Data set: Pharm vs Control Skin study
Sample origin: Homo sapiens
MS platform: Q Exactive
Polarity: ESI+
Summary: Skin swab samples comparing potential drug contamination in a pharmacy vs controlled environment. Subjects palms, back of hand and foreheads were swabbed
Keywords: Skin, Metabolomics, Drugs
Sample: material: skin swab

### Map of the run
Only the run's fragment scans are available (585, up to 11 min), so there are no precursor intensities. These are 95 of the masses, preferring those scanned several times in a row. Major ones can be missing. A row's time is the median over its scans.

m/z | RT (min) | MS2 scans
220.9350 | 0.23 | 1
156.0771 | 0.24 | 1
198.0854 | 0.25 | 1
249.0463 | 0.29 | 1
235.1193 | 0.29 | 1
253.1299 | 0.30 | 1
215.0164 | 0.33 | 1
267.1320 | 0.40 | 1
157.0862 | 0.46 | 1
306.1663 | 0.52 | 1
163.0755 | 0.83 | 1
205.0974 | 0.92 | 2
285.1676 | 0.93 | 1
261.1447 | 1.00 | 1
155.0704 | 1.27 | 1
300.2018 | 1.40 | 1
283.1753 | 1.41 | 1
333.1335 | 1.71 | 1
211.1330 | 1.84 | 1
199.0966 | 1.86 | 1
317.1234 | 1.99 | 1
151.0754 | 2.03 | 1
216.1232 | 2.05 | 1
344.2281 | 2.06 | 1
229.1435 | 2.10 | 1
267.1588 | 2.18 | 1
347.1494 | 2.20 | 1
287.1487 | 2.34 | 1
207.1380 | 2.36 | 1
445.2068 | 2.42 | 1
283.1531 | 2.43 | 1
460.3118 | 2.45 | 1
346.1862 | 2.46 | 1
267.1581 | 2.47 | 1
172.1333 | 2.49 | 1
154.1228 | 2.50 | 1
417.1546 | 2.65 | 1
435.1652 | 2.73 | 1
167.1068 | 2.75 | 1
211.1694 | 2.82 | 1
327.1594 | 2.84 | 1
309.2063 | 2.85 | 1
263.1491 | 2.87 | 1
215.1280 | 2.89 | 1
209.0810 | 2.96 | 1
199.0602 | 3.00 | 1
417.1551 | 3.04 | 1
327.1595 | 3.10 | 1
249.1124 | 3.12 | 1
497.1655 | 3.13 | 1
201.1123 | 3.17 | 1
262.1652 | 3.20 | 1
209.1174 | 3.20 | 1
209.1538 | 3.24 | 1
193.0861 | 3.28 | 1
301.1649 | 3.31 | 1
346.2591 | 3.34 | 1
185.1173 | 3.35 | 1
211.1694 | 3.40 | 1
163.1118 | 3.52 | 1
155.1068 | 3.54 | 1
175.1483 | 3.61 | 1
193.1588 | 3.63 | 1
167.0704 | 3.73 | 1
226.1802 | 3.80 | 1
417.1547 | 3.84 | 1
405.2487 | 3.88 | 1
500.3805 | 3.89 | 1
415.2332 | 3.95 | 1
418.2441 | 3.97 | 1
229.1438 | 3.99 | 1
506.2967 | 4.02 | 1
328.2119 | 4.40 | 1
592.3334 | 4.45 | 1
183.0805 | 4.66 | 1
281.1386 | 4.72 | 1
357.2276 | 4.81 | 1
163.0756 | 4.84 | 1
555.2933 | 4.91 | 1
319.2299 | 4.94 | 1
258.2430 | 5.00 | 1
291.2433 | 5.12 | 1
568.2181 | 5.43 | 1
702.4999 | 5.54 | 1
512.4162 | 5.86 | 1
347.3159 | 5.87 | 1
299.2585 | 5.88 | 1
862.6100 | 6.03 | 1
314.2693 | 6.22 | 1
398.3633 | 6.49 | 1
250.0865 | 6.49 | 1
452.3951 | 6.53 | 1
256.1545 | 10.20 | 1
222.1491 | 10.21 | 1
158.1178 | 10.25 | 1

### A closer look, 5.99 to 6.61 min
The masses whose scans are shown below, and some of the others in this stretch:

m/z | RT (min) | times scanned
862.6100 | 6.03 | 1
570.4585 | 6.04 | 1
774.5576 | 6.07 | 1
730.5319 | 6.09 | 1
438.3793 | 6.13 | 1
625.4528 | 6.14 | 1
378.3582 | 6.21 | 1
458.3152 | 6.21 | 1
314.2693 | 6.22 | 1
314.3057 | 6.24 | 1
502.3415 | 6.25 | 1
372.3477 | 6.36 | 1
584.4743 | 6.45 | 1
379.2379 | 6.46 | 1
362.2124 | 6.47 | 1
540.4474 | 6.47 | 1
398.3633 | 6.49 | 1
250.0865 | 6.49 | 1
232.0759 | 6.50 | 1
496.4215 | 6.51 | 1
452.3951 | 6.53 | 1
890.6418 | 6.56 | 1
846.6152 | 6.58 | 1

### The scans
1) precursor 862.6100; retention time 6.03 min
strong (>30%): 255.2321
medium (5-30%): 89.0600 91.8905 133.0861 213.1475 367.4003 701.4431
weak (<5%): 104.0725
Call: [M+NH4]+ of C42H84O16; probably CCCCCCCCCCCCCC(=O)OCCOCCOCCOCCOCCOCCOCCOCCOCCOCCOCCOCCOCCOCCO or a near isomer. Likely class: Fatty Acyls.
Assigned peaks:
89.0600: C4H9O2+
133.0861: C6H13O3+
255.2321: C16H31O2+

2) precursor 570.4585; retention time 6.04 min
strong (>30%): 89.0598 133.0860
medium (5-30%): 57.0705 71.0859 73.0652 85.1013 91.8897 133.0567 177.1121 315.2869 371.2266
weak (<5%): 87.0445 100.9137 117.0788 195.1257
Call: Tentatively CCCCCCCCCCCCCOCCOCCOCCOCCOCCOCCOCCOCCO or a related isomer (C29H60O9, [M+NH4]+). Likely class: Organooxygen compounds.
Assigned peaks:
57.0705: C4H9+
71.0859: C5H11+
73.0652: C4H9O+
85.1013: C6H13+
87.0445: C4H7O2+
89.0598: C4H9O2+
133.0860: C6H13O3+
177.1121: C8H17O4+

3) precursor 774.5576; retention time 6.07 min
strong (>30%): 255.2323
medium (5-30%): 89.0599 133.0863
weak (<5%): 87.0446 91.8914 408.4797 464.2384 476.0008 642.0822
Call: [M+NH4]+ of C38H76O14; probably CCCCCCCCCCCCCC(=O)OCCOCCOCCOCCOCCOCCOCCOCCOCCOCCOCCOCCO or a near isomer.
Assigned peaks:
89.0599: C4H9O2+
133.0863: C6H13O3+
255.2323: C16H31O2+

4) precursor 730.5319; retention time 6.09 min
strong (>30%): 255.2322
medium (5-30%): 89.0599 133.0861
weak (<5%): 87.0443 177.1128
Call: [M+NH4]+ of C36H72O13; probably CCCCCCCCCCCCCC(=O)OCCOCCOCCOCCOCCOCCOCCOCCOCCOCCOCCO or a near isomer. Likely class: Fatty Acyls.
Assigned peaks:
89.0599: C4H9O2+
133.0861: C6H13O3+
255.2322: C16H31O2+

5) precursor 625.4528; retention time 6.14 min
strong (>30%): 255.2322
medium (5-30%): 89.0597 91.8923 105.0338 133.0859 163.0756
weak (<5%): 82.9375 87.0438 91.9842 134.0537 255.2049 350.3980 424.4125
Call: Tentatively CCCCCCCCCCCCCC(=O)OCCOCCOCCOCCOCCOCCOCCOCCOCCO or a related isomer (C32H64O11, [M+H]+).
Assigned peaks:
89.0597: C4H9O2+
105.0338: C7H5O+
133.0859: C6H13O3+
163.0756: C10H11O2+
255.2322: C16H31O2+

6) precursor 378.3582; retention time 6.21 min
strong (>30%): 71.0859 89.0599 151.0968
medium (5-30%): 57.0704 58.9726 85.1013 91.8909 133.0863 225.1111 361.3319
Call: Tentatively 2-[2-(2-pentadecoxyethoxy)ethoxy]ethanol, CCCCCCCCCCCCCCCOCCOCCOCCO or a related isomer (C21H44O4, [M+NH4]+).
Assigned peaks:
57.0704: C4H9+
71.0859: C5H11+
85.1013: C6H13+
151.0968: C6H15O4+
361.3319: C21H45O4+
Structure candidates for C21H44O4 [M+NH4]+, most likely first:
2-[2-(2-pentadecoxyethoxy)ethoxy]ethanol, CCCCCCCCCCCCCCCOCCOCCOCCO: 37%
other: 63%

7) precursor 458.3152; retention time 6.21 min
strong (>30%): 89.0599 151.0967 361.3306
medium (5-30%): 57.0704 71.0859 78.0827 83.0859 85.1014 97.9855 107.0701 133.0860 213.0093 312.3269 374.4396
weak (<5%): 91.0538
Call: Composition C21H48NO7S+; not identified further. Likely class: Organic sulfuric acids and derivatives.
Assigned peaks:
57.0704: C4H9+
71.0859: C5H11+
83.0859: C6H11+
85.1014: C6H13+
89.0599: C4H9O2+
91.0538: C7H7+
107.0701: C4H11O3+
133.0860: C6H13O3+
151.0967: C6H15O4+
312.3269: C20H42NO+

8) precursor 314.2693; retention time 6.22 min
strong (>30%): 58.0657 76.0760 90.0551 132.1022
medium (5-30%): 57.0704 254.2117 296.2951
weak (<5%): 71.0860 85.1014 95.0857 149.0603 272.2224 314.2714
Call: [M+H]+ of C18H35NO3; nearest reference CCCCCCCCCCCCCCC(=O)NC(C)C(=O)O, or a close isomer. The spectrum does not place double bonds or branches.
Assigned peaks:
85.1014: C6H13+
90.0551: C3H8NO2+
95.0857: C7H11+
132.1022: C6H14NO2+
254.2117: C15H28NO2+
272.2224: C15H30NO3+
314.2714: C18H36NO3+ precursor

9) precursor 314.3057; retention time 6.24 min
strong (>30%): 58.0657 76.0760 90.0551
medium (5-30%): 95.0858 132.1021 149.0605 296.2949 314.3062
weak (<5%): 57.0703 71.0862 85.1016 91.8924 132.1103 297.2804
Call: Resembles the [M+H]+ spectrum of Lauric isopropanolamide (CCCCCCCCCCCC(=O)NCC(C)O, m/z 258.2428); the precursor differs by +C4H8. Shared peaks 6, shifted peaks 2. Formula C19H39NO2, [M+H]+. Most simply C4H8 more (longer chain), position undetermined. The formula is firmer than the structure.
Assigned peaks:
57.0703: C4H9+
58.0657: C3H8N+
71.0862: C5H11+
76.0760: C3H10NO+
85.1016: C6H13+
95.0858: C7H11+
296.2949: C19H38NO+
314.3062: C19H40NO2+ precursor

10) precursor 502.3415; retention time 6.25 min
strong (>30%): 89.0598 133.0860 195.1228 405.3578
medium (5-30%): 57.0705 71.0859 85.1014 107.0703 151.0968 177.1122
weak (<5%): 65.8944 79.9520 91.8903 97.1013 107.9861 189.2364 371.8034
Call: Tentatively CCCCCCCCCCCCCCCOCCOCCOCCOCCOS(=O)(=O)O or a related isomer (C23H48O8S, [M+NH4]+). Likely class: Organic sulfuric acids and derivatives.
Assigned peaks:
57.0705: C4H9+
71.0859: C5H11+
85.1014: C6H13+
89.0598: C4H9O2+
107.0703: C4H11O3+
133.0860: C6H13O3+
151.0968: C6H15O4+
177.1122: C8H17O4+
195.1228: C8H19O5+
405.3578: C23H49O5+

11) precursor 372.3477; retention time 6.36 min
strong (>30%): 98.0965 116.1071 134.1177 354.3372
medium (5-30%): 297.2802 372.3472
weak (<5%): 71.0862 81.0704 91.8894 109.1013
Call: Ion C22H46NO3+, likely [M+H]+ of C22H45NO3; structure open.
Assigned peaks:
98.0965: C6H12N+
116.1071: C6H14NO+
134.1177: C6H16NO2+
354.3372: C22H44NO2+
372.3472: C22H46NO3+ precursor
Structure candidates for C22H45NO3 [M+H]+, most likely first:
N,N-bis(2-hydroxypropyl)hexadecanamide, CCCCCCCCCCCCCCCC(=O)N(CC(C)O)CC(C)O: 47%
other: 53%

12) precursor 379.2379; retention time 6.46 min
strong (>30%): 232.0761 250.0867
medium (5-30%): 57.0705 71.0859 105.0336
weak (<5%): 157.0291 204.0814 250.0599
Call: C24H27NO2, seen as [M+NH4]+; assigned to Octocrylene, CCCCC(CC)COC(=O)C(C#N)=C(c1ccccc1)c1ccccc1. Likely class: Benzene and substituted derivatives.
Assigned peaks:
57.0705: C4H9+
71.0859: C5H11+
105.0336: C7H5O+
250.0867: C16H12NO2+
Structure candidates for C24H27NO2 [M+NH4]+, most likely first:
Octocrylene, CCCCC(CC)COC(=O)C(C#N)=C(c1ccccc1)c1ccccc1: 96%
other: 4%

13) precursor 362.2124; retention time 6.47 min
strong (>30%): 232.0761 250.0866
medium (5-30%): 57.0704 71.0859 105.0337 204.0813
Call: Appears at about the same time as scan 12, and together they fit one molecule, C24H27NO2, as [M+NH4]+ there and [M+H]+ here. Level 2: Octocrylene | C24H27NO2 | [M+H]+ | CCCCC(CC)COC(=O)C(C#N)=C(c1ccccc1)c1ccccc1. (Benzenoids / Benzene and substituted derivatives).
Assigned peaks:
57.0704: C4H9+
71.0859: C5H11+
105.0337: C7H5O+
204.0813: C15H10N+
232.0761: C16H10NO+
250.0866: C16H12NO2+

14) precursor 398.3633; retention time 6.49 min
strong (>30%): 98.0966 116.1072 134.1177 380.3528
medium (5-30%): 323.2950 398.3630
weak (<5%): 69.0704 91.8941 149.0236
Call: A weak lead: FA 18:1 amide of diisopropanolamine, C24H47NO3, [M+H]+.
Assigned peaks:
98.0966: C6H12N+
116.1072: C6H14NO+
134.1177: C6H16NO2+
323.2950: C21H39O2+
380.3528: C24H46NO2+
398.3630: C24H48NO3+ precursor

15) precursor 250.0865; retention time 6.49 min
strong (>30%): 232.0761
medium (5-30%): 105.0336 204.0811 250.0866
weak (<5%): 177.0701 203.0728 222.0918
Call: Composition C16H12NO2+; not identified further.
Assigned peaks:
105.0336: C7H5O+
204.0811: C15H10N+
232.0761: C16H10NO+
250.0866: C16H12NO2+ precursor

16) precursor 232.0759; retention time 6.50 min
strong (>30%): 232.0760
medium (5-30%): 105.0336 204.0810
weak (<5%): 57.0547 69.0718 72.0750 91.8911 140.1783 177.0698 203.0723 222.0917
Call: Likely 2-Cyano-3,3-diphenylacrylic acid, N#CC(C(=O)O)=C(c1ccccc1)c1ccccc1 (C16H11NO2, [M+H-H2O]+). Likely class: Benzene and substituted derivatives.
Assigned peaks:
105.0336: C7H5O+
177.0698: C14H9+
203.0723: C15H9N+•
204.0810: C15H10N+
232.0760: C16H10NO+ precursor
Structure candidates for C16H11NO2 [M+H-H2O]+, most likely first:
2-Cyano-3,3-diphenylacrylic acid, N#CC(C(=O)O)=C(c1ccccc1)c1ccccc1: 79%
other: 21%

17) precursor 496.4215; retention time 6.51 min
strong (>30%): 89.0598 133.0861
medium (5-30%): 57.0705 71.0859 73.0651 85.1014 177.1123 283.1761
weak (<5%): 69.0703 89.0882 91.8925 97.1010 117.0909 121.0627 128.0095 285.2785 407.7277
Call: Tentatively 3,6,9,12,15,18-Hexaoxadotriacontan-1-ol, CCCCCCCCCCCCCCOCCOCCOCCOCCOCCOCCO or a related isomer (C26H54O7, [M+NH4]+). Likely class: Organooxygen compounds.
Assigned peaks:
57.0705: C4H9+
69.0703: C5H9+
71.0859: C5H11+
73.0651: C4H9O+
85.1014: C6H13+
97.1010: C7H13+
283.1761: C12H27O7+

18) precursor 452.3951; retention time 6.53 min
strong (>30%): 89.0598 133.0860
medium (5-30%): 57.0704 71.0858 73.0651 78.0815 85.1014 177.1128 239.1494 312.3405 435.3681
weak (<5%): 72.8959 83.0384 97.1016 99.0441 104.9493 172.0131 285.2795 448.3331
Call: Tentatively CCCCCCCCCCCCCCOCCOCCOCCOCCOCCO or a related isomer (C24H50O6, [M+NH4]+). Likely class: Organooxygen compounds.
Assigned peaks:
57.0704: C4H9+
71.0858: C5H11+
73.0651: C4H9O+
85.1014: C6H13+
239.1494: C10H23O6+
435.3681: C24H51O6+

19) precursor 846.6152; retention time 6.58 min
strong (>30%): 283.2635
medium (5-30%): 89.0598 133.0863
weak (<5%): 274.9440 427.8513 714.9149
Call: [M+NH4]+ of C42H84O15; probably CCCCCCCCCCCCCCCC(=O)OCCOCCOCCOCCOCCOCCOCCOCCOCCOCCOCCOCCOCCO or a near isomer. Likely class: Fatty Acyls.
Assigned peaks:
89.0598: C4H9O2+
133.0863: C6H13O3+
283.2635: C18H35O2+

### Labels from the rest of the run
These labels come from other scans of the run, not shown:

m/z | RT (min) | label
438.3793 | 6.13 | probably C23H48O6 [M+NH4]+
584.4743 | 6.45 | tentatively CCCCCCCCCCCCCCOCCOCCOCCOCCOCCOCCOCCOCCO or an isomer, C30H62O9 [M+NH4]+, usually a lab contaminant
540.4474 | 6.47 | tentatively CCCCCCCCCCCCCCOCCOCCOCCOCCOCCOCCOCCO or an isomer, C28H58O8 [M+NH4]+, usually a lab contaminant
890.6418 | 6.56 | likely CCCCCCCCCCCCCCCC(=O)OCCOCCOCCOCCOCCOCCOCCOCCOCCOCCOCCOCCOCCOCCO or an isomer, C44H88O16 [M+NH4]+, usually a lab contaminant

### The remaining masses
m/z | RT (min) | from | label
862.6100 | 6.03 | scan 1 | likely CCCCCCCCCCCCCC(=O)OCCOCCOCCOCCOCCOCCOCCOCCOCCOCCOCCOCCOCCOCCO or an isomer, C42H84O16 [M+NH4]+, usually a lab contaminant
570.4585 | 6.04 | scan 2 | tentatively CCCCCCCCCCCCCOCCOCCOCCOCCOCCOCCOCCOCCO or an isomer, C29H60O9 [M+NH4]+, usually a lab contaminant
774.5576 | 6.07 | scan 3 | likely CCCCCCCCCCCCCC(=O)OCCOCCOCCOCCOCCOCCOCCOCCOCCOCCOCCOCCO or an isomer, C38H76O14 [M+NH4]+, usually a lab contaminant
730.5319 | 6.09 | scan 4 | likely CCCCCCCCCCCCCC(=O)OCCOCCOCCOCCOCCOCCOCCOCCOCCOCCOCCO or an isomer, C36H72O13 [M+NH4]+, usually a lab contaminant
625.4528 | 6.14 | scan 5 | tentatively CCCCCCCCCCCCCC(=O)OCCOCCOCCOCCOCCOCCOCCOCCOCCO or an isomer, C32H64O11 [M+H]+, usually a lab contaminant
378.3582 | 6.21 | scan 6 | tentatively 2-[2-(2-pentadecoxyethoxy)ethoxy]ethanol or an isomer, C21H44O4 [M+NH4]+, usually a lab contaminant
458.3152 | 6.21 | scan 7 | C21H48NO7S+
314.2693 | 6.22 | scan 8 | tentatively CCCCCCCCCCCCCCC(=O)NC(C)C(=O)O or an isomer, C18H35NO3 [M+H]+
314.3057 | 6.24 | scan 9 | probably C19H39NO2 [M+H]+
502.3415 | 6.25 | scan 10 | tentatively CCCCCCCCCCCCCCCOCCOCCOCCOCCOS(=O)(=O)O or an isomer, C23H48O8S [M+NH4]+, usually a lab contaminant
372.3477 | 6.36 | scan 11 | probably C22H45NO3 [M+H]+
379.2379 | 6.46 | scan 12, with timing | probably [M+NH4]+ of the molecule that gives 362.2124 (putatively Octocrylene), usually a lab contaminant
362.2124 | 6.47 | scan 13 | putatively Octocrylene, C24H27NO2 [M+H]+, usually a lab contaminant
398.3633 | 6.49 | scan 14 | tentatively FA 18:1 amide of diisopropanolamine, C24H47NO3 [M+H]+, usually a lab contaminant
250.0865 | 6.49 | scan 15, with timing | probably [M+H]+ of the molecule that gives 232.0759 (likely 2-Cyano-3,3-diphenylacrylic acid)
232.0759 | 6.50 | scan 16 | likely 2-Cyano-3,3-diphenylacrylic acid, C16H11NO2 [M+H-H2O]+
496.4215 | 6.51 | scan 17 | tentatively 3,6,9,12,15,18-Hexaoxadotriacontan-1-ol or an isomer, C26H54O7 [M+NH4]+, usually a lab contaminant
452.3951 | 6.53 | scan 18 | tentatively CCCCCCCCCCCCCCOCCOCCOCCOCCOCCO or an isomer, C24H50O6 [M+NH4]+, usually a lab contaminant
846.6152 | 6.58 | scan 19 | likely CCCCCCCCCCCCCCCC(=O)OCCOCCOCCOCCOCCOCCOCCOCCOCCOCCOCCOCCOCCO or an isomer, C42H84O15 [M+NH4]+, usually a lab contaminant

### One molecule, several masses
- At 6.47 min, 2 masses probably come from one molecule, putatively Octocrylene (C24H27NO2), usually a lab contaminant: 362.2124 [M+H]+ and 379.2379 [M+NH4]+.
- At 6.50 min, 2 masses probably come from one molecule, likely 2-Cyano-3,3-diphenylacrylic acid (C16H11NO2): 232.0759 [M+H-H2O]+ and 250.0865 [M+H]+.